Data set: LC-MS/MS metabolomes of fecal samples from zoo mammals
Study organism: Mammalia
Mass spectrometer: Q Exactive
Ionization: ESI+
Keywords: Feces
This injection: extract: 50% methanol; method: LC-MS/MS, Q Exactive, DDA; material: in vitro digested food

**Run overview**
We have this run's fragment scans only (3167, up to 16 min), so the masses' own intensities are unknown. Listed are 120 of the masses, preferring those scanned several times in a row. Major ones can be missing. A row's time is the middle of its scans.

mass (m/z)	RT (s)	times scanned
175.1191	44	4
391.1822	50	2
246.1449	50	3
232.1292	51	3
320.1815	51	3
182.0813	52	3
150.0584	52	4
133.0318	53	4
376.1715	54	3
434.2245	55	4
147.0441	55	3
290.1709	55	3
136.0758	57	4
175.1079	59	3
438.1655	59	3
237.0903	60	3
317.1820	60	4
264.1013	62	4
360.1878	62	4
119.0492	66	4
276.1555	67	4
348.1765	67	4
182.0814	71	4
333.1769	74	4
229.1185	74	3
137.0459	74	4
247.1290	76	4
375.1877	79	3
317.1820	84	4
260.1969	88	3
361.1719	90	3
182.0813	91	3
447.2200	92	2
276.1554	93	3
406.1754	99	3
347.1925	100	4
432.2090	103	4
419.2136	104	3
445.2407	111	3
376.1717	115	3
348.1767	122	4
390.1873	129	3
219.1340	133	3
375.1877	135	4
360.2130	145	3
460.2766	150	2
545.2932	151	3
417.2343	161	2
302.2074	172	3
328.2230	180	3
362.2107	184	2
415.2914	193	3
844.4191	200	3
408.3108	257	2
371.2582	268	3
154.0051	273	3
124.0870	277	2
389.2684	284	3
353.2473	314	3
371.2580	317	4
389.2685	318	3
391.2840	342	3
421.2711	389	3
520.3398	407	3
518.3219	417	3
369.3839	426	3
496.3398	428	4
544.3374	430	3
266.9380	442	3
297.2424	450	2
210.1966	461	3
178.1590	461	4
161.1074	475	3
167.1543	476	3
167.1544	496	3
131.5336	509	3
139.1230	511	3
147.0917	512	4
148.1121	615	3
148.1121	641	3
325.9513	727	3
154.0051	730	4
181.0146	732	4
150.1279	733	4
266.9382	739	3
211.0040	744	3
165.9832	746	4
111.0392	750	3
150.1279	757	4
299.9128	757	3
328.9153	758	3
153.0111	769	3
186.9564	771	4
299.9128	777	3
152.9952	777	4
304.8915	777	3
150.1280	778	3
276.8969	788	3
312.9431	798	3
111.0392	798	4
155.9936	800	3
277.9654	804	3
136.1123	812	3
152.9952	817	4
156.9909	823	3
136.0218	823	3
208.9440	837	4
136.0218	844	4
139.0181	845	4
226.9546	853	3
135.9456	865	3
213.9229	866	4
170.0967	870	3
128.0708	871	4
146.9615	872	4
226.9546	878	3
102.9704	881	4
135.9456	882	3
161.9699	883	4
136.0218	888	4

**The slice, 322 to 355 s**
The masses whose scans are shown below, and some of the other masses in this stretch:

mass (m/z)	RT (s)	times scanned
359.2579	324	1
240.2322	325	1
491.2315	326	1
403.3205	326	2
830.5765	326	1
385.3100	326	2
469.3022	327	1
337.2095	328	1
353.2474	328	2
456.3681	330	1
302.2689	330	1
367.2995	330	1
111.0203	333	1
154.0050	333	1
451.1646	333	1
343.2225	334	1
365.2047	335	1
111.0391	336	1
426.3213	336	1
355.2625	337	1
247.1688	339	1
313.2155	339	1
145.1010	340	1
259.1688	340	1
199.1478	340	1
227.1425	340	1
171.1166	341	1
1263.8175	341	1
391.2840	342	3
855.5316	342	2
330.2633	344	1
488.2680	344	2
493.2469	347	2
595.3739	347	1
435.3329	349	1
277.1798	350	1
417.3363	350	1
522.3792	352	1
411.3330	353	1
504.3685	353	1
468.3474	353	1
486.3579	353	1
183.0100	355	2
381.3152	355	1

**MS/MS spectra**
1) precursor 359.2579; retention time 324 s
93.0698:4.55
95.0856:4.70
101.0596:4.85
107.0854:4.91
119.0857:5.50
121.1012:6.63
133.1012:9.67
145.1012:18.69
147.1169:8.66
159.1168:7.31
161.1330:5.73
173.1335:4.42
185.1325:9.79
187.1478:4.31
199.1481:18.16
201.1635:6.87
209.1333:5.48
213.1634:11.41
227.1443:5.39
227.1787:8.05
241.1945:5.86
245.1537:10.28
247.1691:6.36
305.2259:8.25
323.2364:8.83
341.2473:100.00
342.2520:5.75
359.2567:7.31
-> Composition C23H35O3+; not identified further. Estimated probability 1.00. Class: Steroids and steroid derivatives.
Assigned peaks:
  93.0698 = C7H9+
  95.0856 = C7H11+
  101.0596 = C5H9O2+
  107.0854 = C8H11+
  119.0857 = C9H11+
  121.1012 = C9H13+
  133.1012 = C10H13+
  145.1012 = C11H13+
  147.1169 = C11H15+
  159.1168 = C12H15+
  161.1330 = C12H17+ loss of C11H18O3
  173.1335 = C13H17+ loss of C10H18O3
  185.1325 = C14H17+ loss of C9H18O3
  187.1478 = C14H19+ loss of C9H16O3
  199.1481 = C15H19+ loss of C8H16O3
  201.1635 = C15H21+ loss of C8H14O3
  213.1634 = C16H21+ loss of C7H14O3
  227.1787 = C17H23+ loss of C6H12O3
  241.1945 = C18H25+ loss of C5H10O3
  245.1537 = C16H21O2+ loss of C7H14O
  247.1691 = C16H23O2+ loss of C7H12O
  305.2259 = C23H29+ loss of 3 H2O
  323.2364 = C23H31O+ loss of 2 H2O
  341.2473 = C23H33O2+ loss of H2O
  359.2567 = C23H35O3+ precursor

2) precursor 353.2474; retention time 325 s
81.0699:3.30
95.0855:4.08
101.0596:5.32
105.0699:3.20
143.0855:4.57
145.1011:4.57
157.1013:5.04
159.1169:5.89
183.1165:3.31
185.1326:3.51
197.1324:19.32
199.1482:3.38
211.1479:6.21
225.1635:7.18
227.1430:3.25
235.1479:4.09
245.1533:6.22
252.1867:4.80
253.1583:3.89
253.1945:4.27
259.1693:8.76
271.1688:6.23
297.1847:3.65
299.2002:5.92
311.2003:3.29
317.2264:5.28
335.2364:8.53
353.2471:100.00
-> Composition C24H33O2+; not identified further. Estimated probability 1.00. Class: Steroids and steroid derivatives. May be an in-source fragment.
Assigned peaks:
  81.0699 = C6H9+
  95.0855 = C7H11+
  101.0596 = C5H9O2+
  105.0699 = C8H9+
  143.0855 = C11H11+
  145.1011 = C11H13+
  157.1013 = C12H13+ loss of C12H20O2
  159.1169 = C12H15+ loss of C12H18O2
  183.1165 = C14H15+ loss of C10H18O2
  185.1326 = C14H17+ loss of C10H16O2
  197.1324 = C15H17+ loss of C9H16O2
  199.1482 = C15H19+ loss of C9H14O2
  211.1479 = C16H19+ loss of C8H14O2
  225.1635 = C17H21+ loss of C7H12O2
  227.1430 = C16H19O+ loss of C8H14O
  235.1479 = C18H19+ loss of C6H14O2
  245.1533 = C16H21O2+ loss of C8H12
  252.1867 = C19H24+•
  253.1583 = C18H21O+ loss of C6H12O
  253.1945 = C19H25+ loss of C5H8O2
  259.1693 = C17H23O2+ loss of C7H10
  271.1688 = C18H23O2+ loss of C6H10
  297.1847 = C20H25O2+ loss of C4H8
  299.2002 = C20H27O2+ loss of C4H6
  311.2003 = C21H27O2+ loss of C3H6
  317.2264 = C24H29+ loss of 2 H2O
  335.2364 = C24H31O+ loss of H2O
  353.2471 = C24H33O2+ precursor

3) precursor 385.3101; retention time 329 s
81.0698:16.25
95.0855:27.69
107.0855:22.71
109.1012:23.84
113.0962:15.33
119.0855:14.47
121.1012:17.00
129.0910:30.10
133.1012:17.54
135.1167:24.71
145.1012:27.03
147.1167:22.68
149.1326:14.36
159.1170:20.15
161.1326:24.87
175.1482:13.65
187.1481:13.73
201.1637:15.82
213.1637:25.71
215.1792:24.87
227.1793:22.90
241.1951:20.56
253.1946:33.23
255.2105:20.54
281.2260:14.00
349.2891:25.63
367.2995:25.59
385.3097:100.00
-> Composition C26H41O2+; not identified further. Estimated probability 1.00. Class: Steroids and steroid derivatives.
Assigned peaks:
  81.0698 = C6H9+
  95.0855 = C7H11+
  107.0855 = C8H11+
  109.1012 = C8H13+
  113.0962 = C7H13O+
  119.0855 = C9H11+
  121.1012 = C9H13+
  129.0910 = C7H13O2+
  133.1012 = C10H13+
  135.1167 = C10H15+
  145.1012 = C11H13+
  147.1167 = C11H15+
  149.1326 = C11H17+
  159.1170 = C12H15+
  161.1326 = C12H17+
  175.1482 = C13H19+
  187.1481 = C14H19+ loss of C12H22O2
  201.1637 = C15H21+ loss of C11H20O2
  213.1637 = C16H21+ loss of C10H20O2
  215.1792 = C16H23+ loss of C10H18O2
  227.1793 = C17H23+ loss of C9H18O2
  241.1951 = C18H25+ loss of C8H16O2
  253.1946 = C19H25+ loss of C7H16O2
  255.2105 = C19H27+ loss of C7H14O2
  281.2260 = C21H29+ loss of C5H12O2
  349.2891 = C26H37+ loss of 2 H2O
  367.2995 = C26H39O+ loss of H2O
  385.3097 = C26H41O2+ precursor

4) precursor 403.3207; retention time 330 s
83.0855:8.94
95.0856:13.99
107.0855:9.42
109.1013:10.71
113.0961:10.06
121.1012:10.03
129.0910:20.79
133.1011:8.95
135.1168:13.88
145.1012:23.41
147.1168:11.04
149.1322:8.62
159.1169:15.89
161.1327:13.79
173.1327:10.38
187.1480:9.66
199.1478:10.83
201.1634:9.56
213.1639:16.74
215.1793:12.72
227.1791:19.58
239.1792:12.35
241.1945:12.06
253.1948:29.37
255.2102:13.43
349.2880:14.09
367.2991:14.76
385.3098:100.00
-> Composition C26H43O3+; not identified further. Estimated probability 1.00. Class: Steroids and steroid derivatives.
Assigned peaks:
  83.0855 = C6H11+
  95.0856 = C7H11+
  107.0855 = C8H11+
  109.1013 = C8H13+
  113.0961 = C7H13O+
  121.1012 = C9H13+
  129.0910 = C7H13O2+
  133.1011 = C10H13+
  135.1168 = C10H15+
  145.1012 = C11H13+
  147.1168 = C11H15+
  149.1322 = C11H17+
  159.1169 = C12H15+
  161.1327 = C12H17+
  173.1327 = C13H17+
  187.1480 = C14H19+
  199.1478 = C15H19+
  201.1634 = C15H21+
  213.1639 = C16H21+ loss of C10H22O3
  215.1793 = C16H23+ loss of C10H20O3
  227.1791 = C17H23+ loss of C9H20O3
  241.1945 = C18H25+ loss of C8H18O3
  255.2102 = C19H27+ loss of C7H16O3
  349.2880 = C26H37+ loss of 3 H2O
  367.2991 = C26H39O+ loss of 2 H2O
  385.3098 = C26H41O2+ loss of H2O

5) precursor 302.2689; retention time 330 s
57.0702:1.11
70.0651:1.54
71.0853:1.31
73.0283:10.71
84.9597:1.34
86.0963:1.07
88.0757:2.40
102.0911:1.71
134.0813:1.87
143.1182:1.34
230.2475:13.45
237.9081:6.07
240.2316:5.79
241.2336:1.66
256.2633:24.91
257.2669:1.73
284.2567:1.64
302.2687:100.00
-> Likely formula C17H35NO3 ([M+H]+, ion C17H36NO3+). Estimated probability 0.72.
Assigned peaks:
  57.0702 = C4H9+
  70.0651 = C4H8N+
  71.0853 = C5H11+
  73.0283 = C3H5O2+
  86.0963 = C5H12N+
  88.0757 = C4H10NO+
  102.0911 = C5H12NO+
  134.0813 = C5H12NO3+ loss of C12H24
  230.2475 = C14H32NO+ loss of C3H4O2
  240.2316 = C15H30NO+ loss of C2H6O2
  256.2633 = C16H34NO+ loss of CH2O2
  302.2687 = C17H36NO3+ precursor

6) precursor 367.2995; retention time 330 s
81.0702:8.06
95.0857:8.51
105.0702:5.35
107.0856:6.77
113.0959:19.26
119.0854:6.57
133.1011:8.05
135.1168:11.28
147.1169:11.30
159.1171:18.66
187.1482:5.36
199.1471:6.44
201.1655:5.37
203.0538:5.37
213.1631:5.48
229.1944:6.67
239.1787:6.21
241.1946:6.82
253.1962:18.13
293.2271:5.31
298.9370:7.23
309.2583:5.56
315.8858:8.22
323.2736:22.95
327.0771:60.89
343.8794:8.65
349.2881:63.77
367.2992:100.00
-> Composition C26H39O+; not identified further. Estimated probability 0.97. Class: Steroids and steroid derivatives.
Assigned peaks:
  81.0702 = C6H9+
  95.0857 = C7H11+
  105.0702 = C8H9+
  107.0856 = C8H11+
  113.0959 = C7H13O+
  119.0854 = C9H11+
  133.1011 = C10H13+
  135.1168 = C10H15+
  147.1169 = C11H15+
  159.1171 = C12H15+
  187.1482 = C14H19+ loss of C12H20O
  213.1631 = C16H21+ loss of C10H18O
  229.1944 = C17H25+ loss of C9H14O
  239.1787 = C18H23+ loss of C8H16O
  241.1946 = C18H25+ loss of C8H14O
  293.2271 = C22H29+ loss of C4H10O
  309.2583 = C23H33+ loss of C3H6O
  323.2736 = C24H35+ loss of C2H4O
  349.2881 = C26H37+ loss of H2O
  367.2992 = C26H39O+ precursor

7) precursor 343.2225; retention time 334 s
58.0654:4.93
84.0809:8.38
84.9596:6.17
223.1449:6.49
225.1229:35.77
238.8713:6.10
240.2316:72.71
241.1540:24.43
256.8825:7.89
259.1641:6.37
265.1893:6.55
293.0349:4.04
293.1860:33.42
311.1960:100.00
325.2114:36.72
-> Likely formula C17H30N2O5 ([M+H]+, ion C17H31N2O5+). Estimated probability 0.90.
Assigned peaks:
  58.0654 = C3H8N+
  84.0809 = C5H10N+
  223.1449 = C12H19N2O2+ loss of C5H12O3
  225.1229 = C11H17N2O3+ loss of C6H14O2
  240.2316 = C15H30NO+ loss of C2HNO4
  241.1540 = C12H21N2O3+ loss of C5H10O2
  293.1860 = C16H25N2O3+
  311.1960 = C16H27N2O4+ loss of CH4O
  325.2114 = C17H29N2O4+ loss of H2O

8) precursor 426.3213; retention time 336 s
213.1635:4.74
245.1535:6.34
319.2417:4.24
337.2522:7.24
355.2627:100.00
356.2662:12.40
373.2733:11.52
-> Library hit: cholic acid; C24H40O5; [M+NH4]+; CC(CCC(=O)O)C1CCC2C3C(O)CC4CC(O)CCC4(C)C3CC(O)C12C. Stereochemistry is not determined. Class: Lipids and lipid-like molecules / Steroids and steroid derivatives.
Assigned peaks:
  213.1635 = C16H21+
  337.2522 = C24H33O+
  355.2627 = C24H35O2+
  373.2733 = C24H37O3+ loss of 2 H2O + NH3

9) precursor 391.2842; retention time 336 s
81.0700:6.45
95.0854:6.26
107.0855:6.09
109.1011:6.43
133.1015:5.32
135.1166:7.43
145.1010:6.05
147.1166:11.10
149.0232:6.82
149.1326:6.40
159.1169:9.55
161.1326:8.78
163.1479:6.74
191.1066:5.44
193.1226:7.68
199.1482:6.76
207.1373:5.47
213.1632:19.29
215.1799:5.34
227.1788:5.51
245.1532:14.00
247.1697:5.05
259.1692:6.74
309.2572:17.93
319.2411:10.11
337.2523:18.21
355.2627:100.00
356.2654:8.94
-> C24H40O5, seen as [M+H-H2O]+. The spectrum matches cholic acid, C1(O)CC2C(C(O)CC3CC(O)CCC32C)C2CCC(C(C)CCC(=O)O)C12C (MSI level 2). The spectrum does not separate it from 6a,12a-Dihydroxylithocholic acid (CC(CCC(=O)O)C1CCC2C3CC(O)C4CC(O)CCC4(C)C3CC(O)C12C). Belongs to Steroids and steroid derivatives.
Assigned peaks:
  81.0700 = C6H9+
  95.0854 = C7H11+
  107.0855 = C8H11+
  109.1011 = C8H13+
  133.1015 = C10H13+
  135.1166 = C10H15+
  145.1010 = C11H13+
  147.1166 = C11H15+
  149.0232 = C8H5O3+
  149.1326 = C11H17+
  159.1169 = C12H15+
  161.1326 = C12H17+
  163.1479 = C12H19+
  191.1066 = C12H15O2+
  193.1226 = C12H17O2+ loss of C12H22O2
  199.1482 = C15H19+ loss of C9H20O4
  207.1373 = C13H19O2+ loss of C11H20O2
  213.1632 = C16H21+ loss of C8H18O4
  215.1799 = C16H23+ loss of C8H16O4
  227.1788 = C17H23+ loss of C7H16O4
  245.1532 = C16H21O2+ loss of C8H18O2
  247.1697 = C16H23O2+ loss of C8H16O2
  259.1692 = C17H23O2+ loss of C7H16O2
  309.2572 = C23H33+
  319.2411 = C24H31+
  337.2523 = C24H33O+ loss of 3 H2O
  355.2627 = C24H35O2+ loss of 2 H2O

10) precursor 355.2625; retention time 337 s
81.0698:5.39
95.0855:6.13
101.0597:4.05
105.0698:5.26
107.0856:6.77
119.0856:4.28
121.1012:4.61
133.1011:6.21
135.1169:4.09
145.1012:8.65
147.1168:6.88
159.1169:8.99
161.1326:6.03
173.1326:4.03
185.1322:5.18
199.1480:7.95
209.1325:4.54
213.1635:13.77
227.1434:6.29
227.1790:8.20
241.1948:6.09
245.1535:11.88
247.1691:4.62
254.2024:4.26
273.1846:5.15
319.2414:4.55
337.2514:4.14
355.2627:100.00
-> Composition C24H35O2+; not identified further. Estimated probability 1.00.
Assigned peaks:
  81.0698 = C6H9+
  95.0855 = C7H11+
  101.0597 = C5H9O2+
  105.0698 = C8H9+
  107.0856 = C8H11+
  119.0856 = C9H11+
  121.1012 = C9H13+
  133.1011 = C10H13+
  135.1169 = C10H15+
  145.1012 = C11H13+
  147.1168 = C11H15+
  159.1169 = C12H15+ loss of C12H20O2
  161.1326 = C12H17+ loss of C12H18O2
  173.1326 = C13H17+ loss of C11H18O2
  185.1322 = C14H17+ loss of C10H18O2
  199.1480 = C15H19+ loss of C9H16O2
  209.1325 = C16H17+ loss of C8H18O2
  213.1635 = C16H21+ loss of C8H14O2
  227.1434 = C16H19O+ loss of C8H16O
  227.1790 = C17H23+ loss of C7H12O2
  241.1948 = C18H25+ loss of C6H10O2
  245.1535 = C16H21O2+ loss of C8H14
  247.1691 = C16H23O2+ loss of C8H12
  254.2024 = C19H26+•
  273.1846 = C18H25O2+ loss of C6H10
  319.2414 = C24H31+ loss of 2 H2O
  355.2627 = C24H35O2+ precursor

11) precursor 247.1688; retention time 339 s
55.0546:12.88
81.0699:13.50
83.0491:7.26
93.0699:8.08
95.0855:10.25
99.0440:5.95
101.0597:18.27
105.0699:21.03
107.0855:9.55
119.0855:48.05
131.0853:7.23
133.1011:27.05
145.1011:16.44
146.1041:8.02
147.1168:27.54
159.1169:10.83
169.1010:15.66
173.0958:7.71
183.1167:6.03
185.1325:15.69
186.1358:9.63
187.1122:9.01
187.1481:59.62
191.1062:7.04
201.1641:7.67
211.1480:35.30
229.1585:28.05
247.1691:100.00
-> Composition C16H23O2+; not identified further. Estimated probability 1.00.
Assigned peaks:
  55.0546 = C4H7+ loss of C12H16O2
  81.0699 = C6H9+ loss of C10H14O2
  83.0491 = C5H7O+ loss of C11H16O
  93.0699 = C7H9+ loss of C9H14O2
  95.0855 = C7H11+ loss of C9H12O2
  99.0440 = C5H7O2+ loss of C11H16
  101.0597 = C5H9O2+ loss of C11H14
  105.0699 = C8H9+ loss of C8H14O2
  107.0855 = C8H11+ loss of C8H12O2
  119.0855 = C9H11+ loss of C7H12O2
  131.0853 = C10H11+ loss of C6H12O2
  133.1011 = C10H13+ loss of C6H10O2
  145.1011 = C11H13+ loss of C5H10O2
  147.1168 = C11H15+ loss of C5H8O2
  159.1169 = C12H15+ loss of C4H8O2
  169.1010 = C13H13+
  173.0958 = C12H13O+ loss of C4H10O
  183.1167 = C14H15+
  185.1325 = C14H17+ loss of C2H6O2
  187.1122 = C13H15O+ loss of C3H8O
  187.1481 = C14H19+ loss of C2H4O2
  191.1062 = C12H15O2+ loss of C4H8
  201.1641 = C15H21+ loss of CH2O2
  211.1480 = C16H19+ loss of 2 H2O
  229.1585 = C16H21O+ loss of H2O
  247.1691 = C16H23O2+ precursor

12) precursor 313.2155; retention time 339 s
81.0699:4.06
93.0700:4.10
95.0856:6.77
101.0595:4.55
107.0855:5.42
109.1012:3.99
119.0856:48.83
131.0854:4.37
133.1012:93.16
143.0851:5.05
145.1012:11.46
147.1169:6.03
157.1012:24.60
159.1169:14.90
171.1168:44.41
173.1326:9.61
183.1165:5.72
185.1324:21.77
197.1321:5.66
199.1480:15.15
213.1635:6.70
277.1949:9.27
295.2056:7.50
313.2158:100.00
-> Best ion formula, uncertain: C21H29O2+. Estimated probability 0.81.
Assigned peaks:
  81.0699 = C6H9+
  93.0700 = C7H9+
  95.0856 = C7H11+
  101.0595 = C5H9O2+
  107.0855 = C8H11+
  109.1012 = C8H13+
  119.0856 = C9H11+ loss of C12H18O2
  131.0854 = C10H11+ loss of C11H18O2
  133.1012 = C10H13+ loss of C11H16O2
  143.0851 = C11H11+ loss of C10H18O2
  145.1012 = C11H13+ loss of C10H16O2
  147.1169 = C11H15+ loss of C10H14O2
  157.1012 = C12H13+ loss of C9H16O2
  159.1169 = C12H15+ loss of C9H14O2
  171.1168 = C13H15+ loss of C8H14O2
  173.1326 = C13H17+ loss of C8H12O2
  183.1165 = C14H15+ loss of C7H14O2
  185.1324 = C14H17+ loss of C7H12O2
  197.1321 = C15H17+ loss of C6H12O2
  199.1480 = C15H19+ loss of C6H10O2
  213.1635 = C16H21+ loss of C5H8O2
  277.1949 = C21H25+ loss of 2 H2O
  295.2056 = C21H27O+ loss of H2O
  313.2158 = C21H29O2+ precursor

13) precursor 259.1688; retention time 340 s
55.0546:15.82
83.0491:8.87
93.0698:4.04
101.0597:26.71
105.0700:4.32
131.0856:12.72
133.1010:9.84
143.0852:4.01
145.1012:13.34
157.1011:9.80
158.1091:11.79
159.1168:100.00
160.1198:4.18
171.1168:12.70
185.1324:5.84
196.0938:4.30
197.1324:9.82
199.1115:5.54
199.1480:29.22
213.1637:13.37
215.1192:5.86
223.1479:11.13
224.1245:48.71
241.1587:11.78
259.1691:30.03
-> Composition C17H23O2+; not identified further. Estimated probability 0.99.
Assigned peaks:
  55.0546 = C4H7+
  83.0491 = C5H7O+ loss of C12H16O
  93.0698 = C7H9+ loss of C10H14O2
  101.0597 = C5H9O2+ loss of C12H14
  105.0700 = C8H9+ loss of C9H14O2
  131.0856 = C10H11+ loss of C7H12O2
  133.1010 = C10H13+ loss of C7H10O2
  143.0852 = C11H11+ loss of C6H12O2
  145.1012 = C11H13+ loss of C6H10O2
  157.1011 = C12H13+ loss of C5H10O2
  158.1091 = C12H14+•
  159.1168 = C12H15+ loss of C5H8O2
  171.1168 = C13H15+ loss of C4H8O2
  185.1324 = C14H17+ loss of C3H6O2
  197.1324 = C15H17+ loss of C2H6O2
  199.1115 = C14H15O+ loss of C3H8O
  199.1480 = C15H19+ loss of C2H4O2
  213.1637 = C16H21+ loss of CH2O2
  223.1479 = C17H19+ loss of 2 H2O
  241.1587 = C17H21O+ loss of H2O
  259.1691 = C17H23O2+ precursor

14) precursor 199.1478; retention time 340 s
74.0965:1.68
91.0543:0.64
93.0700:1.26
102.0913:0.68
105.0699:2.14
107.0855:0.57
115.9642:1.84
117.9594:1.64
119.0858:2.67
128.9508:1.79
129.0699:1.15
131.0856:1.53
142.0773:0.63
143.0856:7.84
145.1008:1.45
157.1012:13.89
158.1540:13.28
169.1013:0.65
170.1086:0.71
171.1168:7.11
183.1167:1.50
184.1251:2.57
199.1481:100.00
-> Composition C15H19+; not identified further. Estimated probability 1.00.
Assigned peaks:
  91.0543 = C7H7+ loss of C8H12
  93.0700 = C7H9+ loss of C8H10
  105.0699 = C8H9+ loss of C7H10
  107.0855 = C8H11+ loss of C7H8
  119.0858 = C9H11+ loss of C6H8
  129.0699 = C10H9+ loss of C5H10
  131.0856 = C10H11+ loss of C5H8
  143.0856 = C11H11+ loss of C4H8
  145.1008 = C11H13+ loss of C4H6
  157.1012 = C12H13+ loss of C3H6
  169.1013 = C13H13+ loss of C2H6
  171.1168 = C13H15+ loss of C2H4
  183.1167 = C14H15+ loss of CH4
  184.1251 = C14H16+•
  199.1481 = C15H19+ precursor

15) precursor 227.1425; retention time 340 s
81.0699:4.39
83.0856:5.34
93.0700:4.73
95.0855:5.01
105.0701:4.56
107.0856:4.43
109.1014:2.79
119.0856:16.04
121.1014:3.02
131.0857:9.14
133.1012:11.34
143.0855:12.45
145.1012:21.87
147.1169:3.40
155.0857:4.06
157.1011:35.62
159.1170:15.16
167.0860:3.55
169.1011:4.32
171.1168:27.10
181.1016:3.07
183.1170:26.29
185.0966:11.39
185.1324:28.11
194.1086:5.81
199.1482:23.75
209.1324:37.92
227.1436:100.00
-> Composition C16H19O+; not identified further. Estimated probability 0.96.
Assigned peaks:
  81.0699 = C6H9+ loss of C10H10O
  83.0856 = C6H11+ loss of C10H8O
  93.0700 = C7H9+ loss of C9H10O
  95.0855 = C7H11+ loss of C9H8O
  105.0701 = C8H9+ loss of C8H10O
  107.0856 = C8H11+ loss of C8H8O
  109.1014 = C8H13+ loss of C8H6O
  119.0856 = C9H11+ loss of C7H8O
  121.1014 = C9H13+ loss of C7H6O
  131.0857 = C10H11+ loss of C6H8O
  133.1012 = C10H13+ loss of C6H6O
  143.0855 = C11H11+ loss of C5H8O
  145.1012 = C11H13+ loss of C5H6O
  147.1169 = C11H15+ loss of C5H4O
  155.0857 = C12H11+ loss of C4H8O
  157.1011 = C12H13+ loss of C4H6O
  159.1170 = C12H15+ loss of C4H4O
  167.0860 = C13H11+ loss of C3H8O
  169.1011 = C13H13+ loss of C3H6O
  171.1168 = C13H15+ loss of C3H4O
  181.1016 = C14H13+ loss of C2H6O
  183.1170 = C14H15+ loss of C2H4O
  185.0966 = C13H13O+ loss of C3H6
  185.1324 = C14H17+ loss of C2H2O
  194.1086 = C15H14+•
  199.1482 = C15H19+ loss of CO
  209.1324 = C16H17+ loss of H2O
  227.1436 = C16H19O+ precursor

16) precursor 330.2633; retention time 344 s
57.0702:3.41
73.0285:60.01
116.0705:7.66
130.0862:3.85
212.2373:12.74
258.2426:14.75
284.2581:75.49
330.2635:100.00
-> Composition C18H36NO4+; not identified further. Estimated probability 0.96.
Assigned peaks:
  57.0702 = C4H9+
  73.0285 = C3H5O2+
  116.0705 = C5H10NO2+
  130.0862 = C6H12NO2+
  212.2373 = C14H30N+ loss of C4H6O4
  258.2426 = C15H32NO2+ loss of C3H4O2
  284.2581 = C17H34NO2+ loss of CH2O2
  330.2635 = C18H36NO4+ precursor

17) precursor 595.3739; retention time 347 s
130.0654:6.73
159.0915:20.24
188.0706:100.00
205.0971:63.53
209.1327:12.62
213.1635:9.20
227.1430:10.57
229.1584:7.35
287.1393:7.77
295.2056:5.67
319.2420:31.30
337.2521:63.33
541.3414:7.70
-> [M+H]+ of Trp-CA (C35H50N2O6); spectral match. CC(CCC(=O)NC(Cc1c[nH]c2ccccc12)C(=O)O)C1CCC2C3C(O)CC4CC(O)CCC4(C)C3CC(O)C12C.
Assigned peaks:
  130.0654 = C9H8N+ indolylmethyl (quinolinium)
  159.0915 = C10H11N2+ tryptophan immonium
  188.0706 = C11H10NO2+ (piece *C(Cc1c[nH]c2ccccc12)C(=O)O)
  205.0971 = C11H13N2O2+ (piece *NC(Cc1c[nH]c2ccccc12)C(=O)O)
  209.1327 = C16H17+
  213.1635 = C16H21+
  227.1430 = C16H19O+
  229.1584 = C16H21O+
  287.1393 = C16H19N2O3+ (piece *C(C)CCC(=O)NC(Cc1c[nH]c2ccccc12)C(=O)O)
  295.2056 = C21H27O+
  319.2420 = C24H31+
  337.2521 = C24H33O+
  541.3414 = C35H45N2O3+ loss of 3 H2O

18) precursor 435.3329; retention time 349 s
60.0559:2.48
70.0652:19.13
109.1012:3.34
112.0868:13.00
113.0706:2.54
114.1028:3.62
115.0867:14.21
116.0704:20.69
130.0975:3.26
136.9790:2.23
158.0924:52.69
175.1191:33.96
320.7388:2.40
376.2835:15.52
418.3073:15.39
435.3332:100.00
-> Likely formula C24H42N4O3 ([M+H]+, ion C24H43N4O3+). Estimated probability 0.97. Class: Carboxylic acids and derivatives.
Assigned peaks:
  70.0652 = C4H8N+
  109.1012 = C8H13+
  112.0868 = C5H10N3+
  113.0706 = C5H9N2O+
  114.1028 = C5H12N3+
  115.0867 = C5H11N2O+
  116.0704 = C5H10NO2+
  130.0975 = C5H12N3O+
  158.0924 = C6H12N3O2+
  175.1191 = C6H15N4O2+
  418.3073 = C24H40N3O3+ loss of NH3
  435.3332 = C24H43N4O3+ precursor

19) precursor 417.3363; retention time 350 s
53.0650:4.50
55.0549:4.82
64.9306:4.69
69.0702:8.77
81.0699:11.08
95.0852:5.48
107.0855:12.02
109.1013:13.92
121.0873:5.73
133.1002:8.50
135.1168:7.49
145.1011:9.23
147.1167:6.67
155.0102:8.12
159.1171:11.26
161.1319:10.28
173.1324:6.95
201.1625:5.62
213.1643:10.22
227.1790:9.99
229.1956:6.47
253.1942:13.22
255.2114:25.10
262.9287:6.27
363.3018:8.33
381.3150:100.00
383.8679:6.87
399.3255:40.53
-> Composition C27H45O3+; not identified further. Estimated probability 1.00. Class: Steroids and steroid derivatives.
Assigned peaks:
  55.0549 = C4H7+
  69.0702 = C5H9+
  81.0699 = C6H9+
  95.0852 = C7H11+
  107.0855 = C8H11+
  109.1013 = C8H13+
  133.1002 = C10H13+
  135.1168 = C10H15+
  145.1011 = C11H13+
  147.1167 = C11H15+
  159.1171 = C12H15+
  161.1319 = C12H17+
  173.1324 = C13H17+
  213.1643 = C16H21+
  227.1790 = C17H23+ loss of C10H22O3
  229.1956 = C17H25+ loss of C10H20O3
  255.2114 = C19H27+ loss of C8H18O3
  381.3150 = C27H41O+ loss of 2 H2O
  399.3255 = C27H43O2+ loss of H2O

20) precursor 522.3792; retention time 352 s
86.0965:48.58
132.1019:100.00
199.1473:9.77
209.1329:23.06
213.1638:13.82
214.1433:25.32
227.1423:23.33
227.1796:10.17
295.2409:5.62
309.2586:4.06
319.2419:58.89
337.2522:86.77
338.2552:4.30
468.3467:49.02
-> Leucocholic acid, CC(C)CC(NC(=O)CCC(C)C1CCC2C3C(O)CC4CC(O)CCC4(C)C3CC(O)C12C)C(=O)O or a close isomer (C30H51NO6, [M+H]+). Estimated probability 0.96.
Assigned peaks:
  86.0965 = C5H12N+
  132.1019 = C6H14NO2+
  199.1473 = C15H19+
  209.1329 = C16H17+
  213.1638 = C16H21+
  214.1433 = C11H20NO3+
  227.1423 = C16H19O+
  227.1796 = C17H23+
  468.3467 = C30H46NO3+ loss of 3 H2O
Chance of each structure for C30H51NO6 [M+H]+:
  Leucocholic acid, CC(C)CC(NC(=O)CCC(C)C1CCC2C3C(O)CC4CC(O)CCC4(C)C3CC(O)C12C)C(=O)O 0.08
  Ile-CA, CCC(C)C(NC(=O)CCC(C)C1CCC2C3C(O)CC4CC(O)CCC4(C)C3CC(O)C12C)C(=O)O 0.06
  CC(CCC(=O)NCCCCCC(=O)O)C1CCC2C3C(O)CC4CC(O)CCC4(C)C3CC(O)C12C 0.06
  CCC(C)C(NC(=O)CCC(C)C1CCC2C3CC(O)C4CC(O)CCC4(C)C3CC(O)C12C)C(=O)O 0.03
  COC(=O)C(NC(=O)CCC(C)C1CCC2C3C(O)CC4CC(O)CCC4(C)C3CC(O)C12C)C(C)C 0.03
  other 0.74

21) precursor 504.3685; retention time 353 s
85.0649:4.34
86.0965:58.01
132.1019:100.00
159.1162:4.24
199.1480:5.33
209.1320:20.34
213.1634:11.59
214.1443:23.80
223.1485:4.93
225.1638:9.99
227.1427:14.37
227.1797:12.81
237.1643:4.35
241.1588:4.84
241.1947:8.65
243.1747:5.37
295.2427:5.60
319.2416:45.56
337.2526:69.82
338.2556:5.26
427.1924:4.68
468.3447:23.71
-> Elutes with scan 20, and together they fit one molecule, C30H51NO6, as [M+H]+ there and [M+H-H2O]+ here. [M+H-H2O]+ of C30H51NO6; probably Leucocholic acid, CC(C)CC(NC(=O)CCC(C)C1CCC2C3C(O)CC4CC(O)CCC4(C)C3CC(O)C12C)C(=O)O or a near isomer. Estimated probability 0.73. Class: Steroids and steroid derivatives.
Assigned peaks:
  85.0649 = C5H9O+
  86.0965 = C5H12N+
  132.1019 = C6H14NO2+
  159.1162 = C12H15+
  199.1480 = C15H19+
  209.1320 = C16H17+
  213.1634 = C16H21+
  214.1443 = C11H20NO3+
  223.1485 = C17H19+
  225.1638 = C17H21+
  227.1427 = C16H19O+
  227.1797 = C17H23+
  237.1643 = C18H21+
  241.1588 = C17H21O+
  241.1947 = C18H25+
  243.1747 = C17H23O+
  295.2427 = C22H31+

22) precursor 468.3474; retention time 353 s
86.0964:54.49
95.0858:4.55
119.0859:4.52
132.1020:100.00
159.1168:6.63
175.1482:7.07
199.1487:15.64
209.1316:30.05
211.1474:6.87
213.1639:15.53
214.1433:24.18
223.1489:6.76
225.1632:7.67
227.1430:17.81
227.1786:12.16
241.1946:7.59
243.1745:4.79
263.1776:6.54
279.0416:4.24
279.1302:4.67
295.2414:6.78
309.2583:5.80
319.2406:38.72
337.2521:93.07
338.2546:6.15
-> Likely formula C30H49NO5 ([M+H-2H2O]+, ion C30H46NO3+). Estimated probability 0.86.
Assigned peaks:
  86.0964 = C5H12N+
  95.0858 = C7H11+
  119.0859 = C9H11+
  132.1020 = C6H14NO2+
  159.1168 = C12H15+
  175.1482 = C13H19+
  199.1487 = C15H19+
  209.1316 = C16H17+
  211.1474 = C16H19+
  213.1639 = C16H21+
  214.1433 = C11H20NO3+
  223.1489 = C17H19+
  225.1632 = C17H21+
  227.1430 = C16H19O+
  227.1786 = C17H23+
  241.1946 = C18H25+
  243.1745 = C17H23O+
  295.2414 = C22H31+ loss of C8H15NO3
  309.2583 = C23H33+ loss of C7H13NO3
  337.2521 = C24H33O+ loss of C6H13NO2

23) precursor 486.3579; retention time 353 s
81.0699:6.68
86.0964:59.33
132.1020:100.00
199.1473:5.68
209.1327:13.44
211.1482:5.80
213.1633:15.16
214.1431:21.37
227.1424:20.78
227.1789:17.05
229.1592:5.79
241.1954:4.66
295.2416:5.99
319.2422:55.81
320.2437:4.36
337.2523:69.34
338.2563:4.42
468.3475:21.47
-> Comes out with scan 20, and the two masses fit one molecule, C30H51NO6, as [M+H]+ there and [M+H-2H2O]+ here. So this ion is probably C30H48NO4+.
Assigned peaks:
  81.0699 = C6H9+
  86.0964 = C5H12N+
  132.1020 = C6H14NO2+
  199.1473 = C15H19+
  209.1327 = C16H17+
  211.1482 = C16H19+
  213.1633 = C16H21+
  214.1431 = C11H20NO3+
  227.1424 = C16H19O+
  227.1789 = C17H23+
  229.1592 = C16H21O+
  241.1954 = C18H25+
  295.2416 = C22H31+ loss of C8H17NO4
  337.2523 = C24H33O+ loss of C6H15NO3
  468.3475 = C30H46NO3+ loss of H2O

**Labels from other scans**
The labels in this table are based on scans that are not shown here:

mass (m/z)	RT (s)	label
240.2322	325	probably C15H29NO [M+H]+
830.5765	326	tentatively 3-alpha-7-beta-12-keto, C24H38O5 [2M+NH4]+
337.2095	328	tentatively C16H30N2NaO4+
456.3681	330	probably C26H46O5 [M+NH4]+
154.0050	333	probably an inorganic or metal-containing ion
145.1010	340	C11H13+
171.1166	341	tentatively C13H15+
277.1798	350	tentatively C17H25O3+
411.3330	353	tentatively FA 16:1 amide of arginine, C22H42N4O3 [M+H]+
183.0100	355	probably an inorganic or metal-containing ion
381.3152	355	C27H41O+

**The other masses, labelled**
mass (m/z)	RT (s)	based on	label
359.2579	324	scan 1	C23H35O3+
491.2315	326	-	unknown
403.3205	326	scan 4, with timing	probably [M+H-2H2O]+ of the molecule that gives 456.3681 (C26H46O5)
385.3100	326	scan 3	C26H41O2+
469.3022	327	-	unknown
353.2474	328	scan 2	C24H33O2+
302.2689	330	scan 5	probably C17H35NO3 [M+H]+
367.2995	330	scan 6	C26H39O+
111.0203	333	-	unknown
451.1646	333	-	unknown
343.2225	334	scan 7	probably C17H30N2O5 [M+H]+
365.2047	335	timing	probably [M+Na]+ of the molecule that gives 343.2225 (C17H30N2O5)
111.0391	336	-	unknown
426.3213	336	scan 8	putatively cholic acid, C24H40O5 [M+NH4]+
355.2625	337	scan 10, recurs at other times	C24H35O2+ (perhaps background, or a peak's tail)
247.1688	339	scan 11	C16H23O2+
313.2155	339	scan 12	tentatively C21H29O2+
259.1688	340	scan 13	C17H23O2+
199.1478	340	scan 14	C15H19+
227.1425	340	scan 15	C16H19O+
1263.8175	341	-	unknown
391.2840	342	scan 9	putatively cholic acid or an isomer, C24H40O5 [M+H-H2O]+
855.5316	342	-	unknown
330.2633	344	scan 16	C18H36NO4+
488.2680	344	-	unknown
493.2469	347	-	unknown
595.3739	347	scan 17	putatively Trp-CA, C35H50N2O6 [M+H]+
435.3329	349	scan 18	probably C24H42N4O3 [M+H]+
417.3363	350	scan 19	C27H45O3+
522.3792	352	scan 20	Leucocholic acid or an isomer, C30H51NO6 [M+H]+
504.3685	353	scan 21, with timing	probably [M+H-H2O]+ of the molecule that gives 522.3792 (Leucocholic acid or an isomer)
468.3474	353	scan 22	probably C30H49NO5 [M+H-2H2O]+
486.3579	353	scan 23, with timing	probably [M+H-2H2O]+ of the molecule that gives 522.3792 (Leucocholic acid or an isomer)

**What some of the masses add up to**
- At 330 s, 2 masses probably come from one molecule, C26H46O5: 456.3681 [M+NH4]+ and 403.3205 [M+H-2H2O]+.
- At 334 s, 2 masses probably come from one molecule, C17H30N2O5: 343.2225 [M+H]+ and 365.2047 [M+Na]+.
- At 352 s, 3 masses probably come from one molecule, Leucocholic acid or an isomer (C30H51NO6): 522.3792 [M+H]+, 504.3685 [M+H-H2O]+ and 486.3579 [M+H-2H2O]+.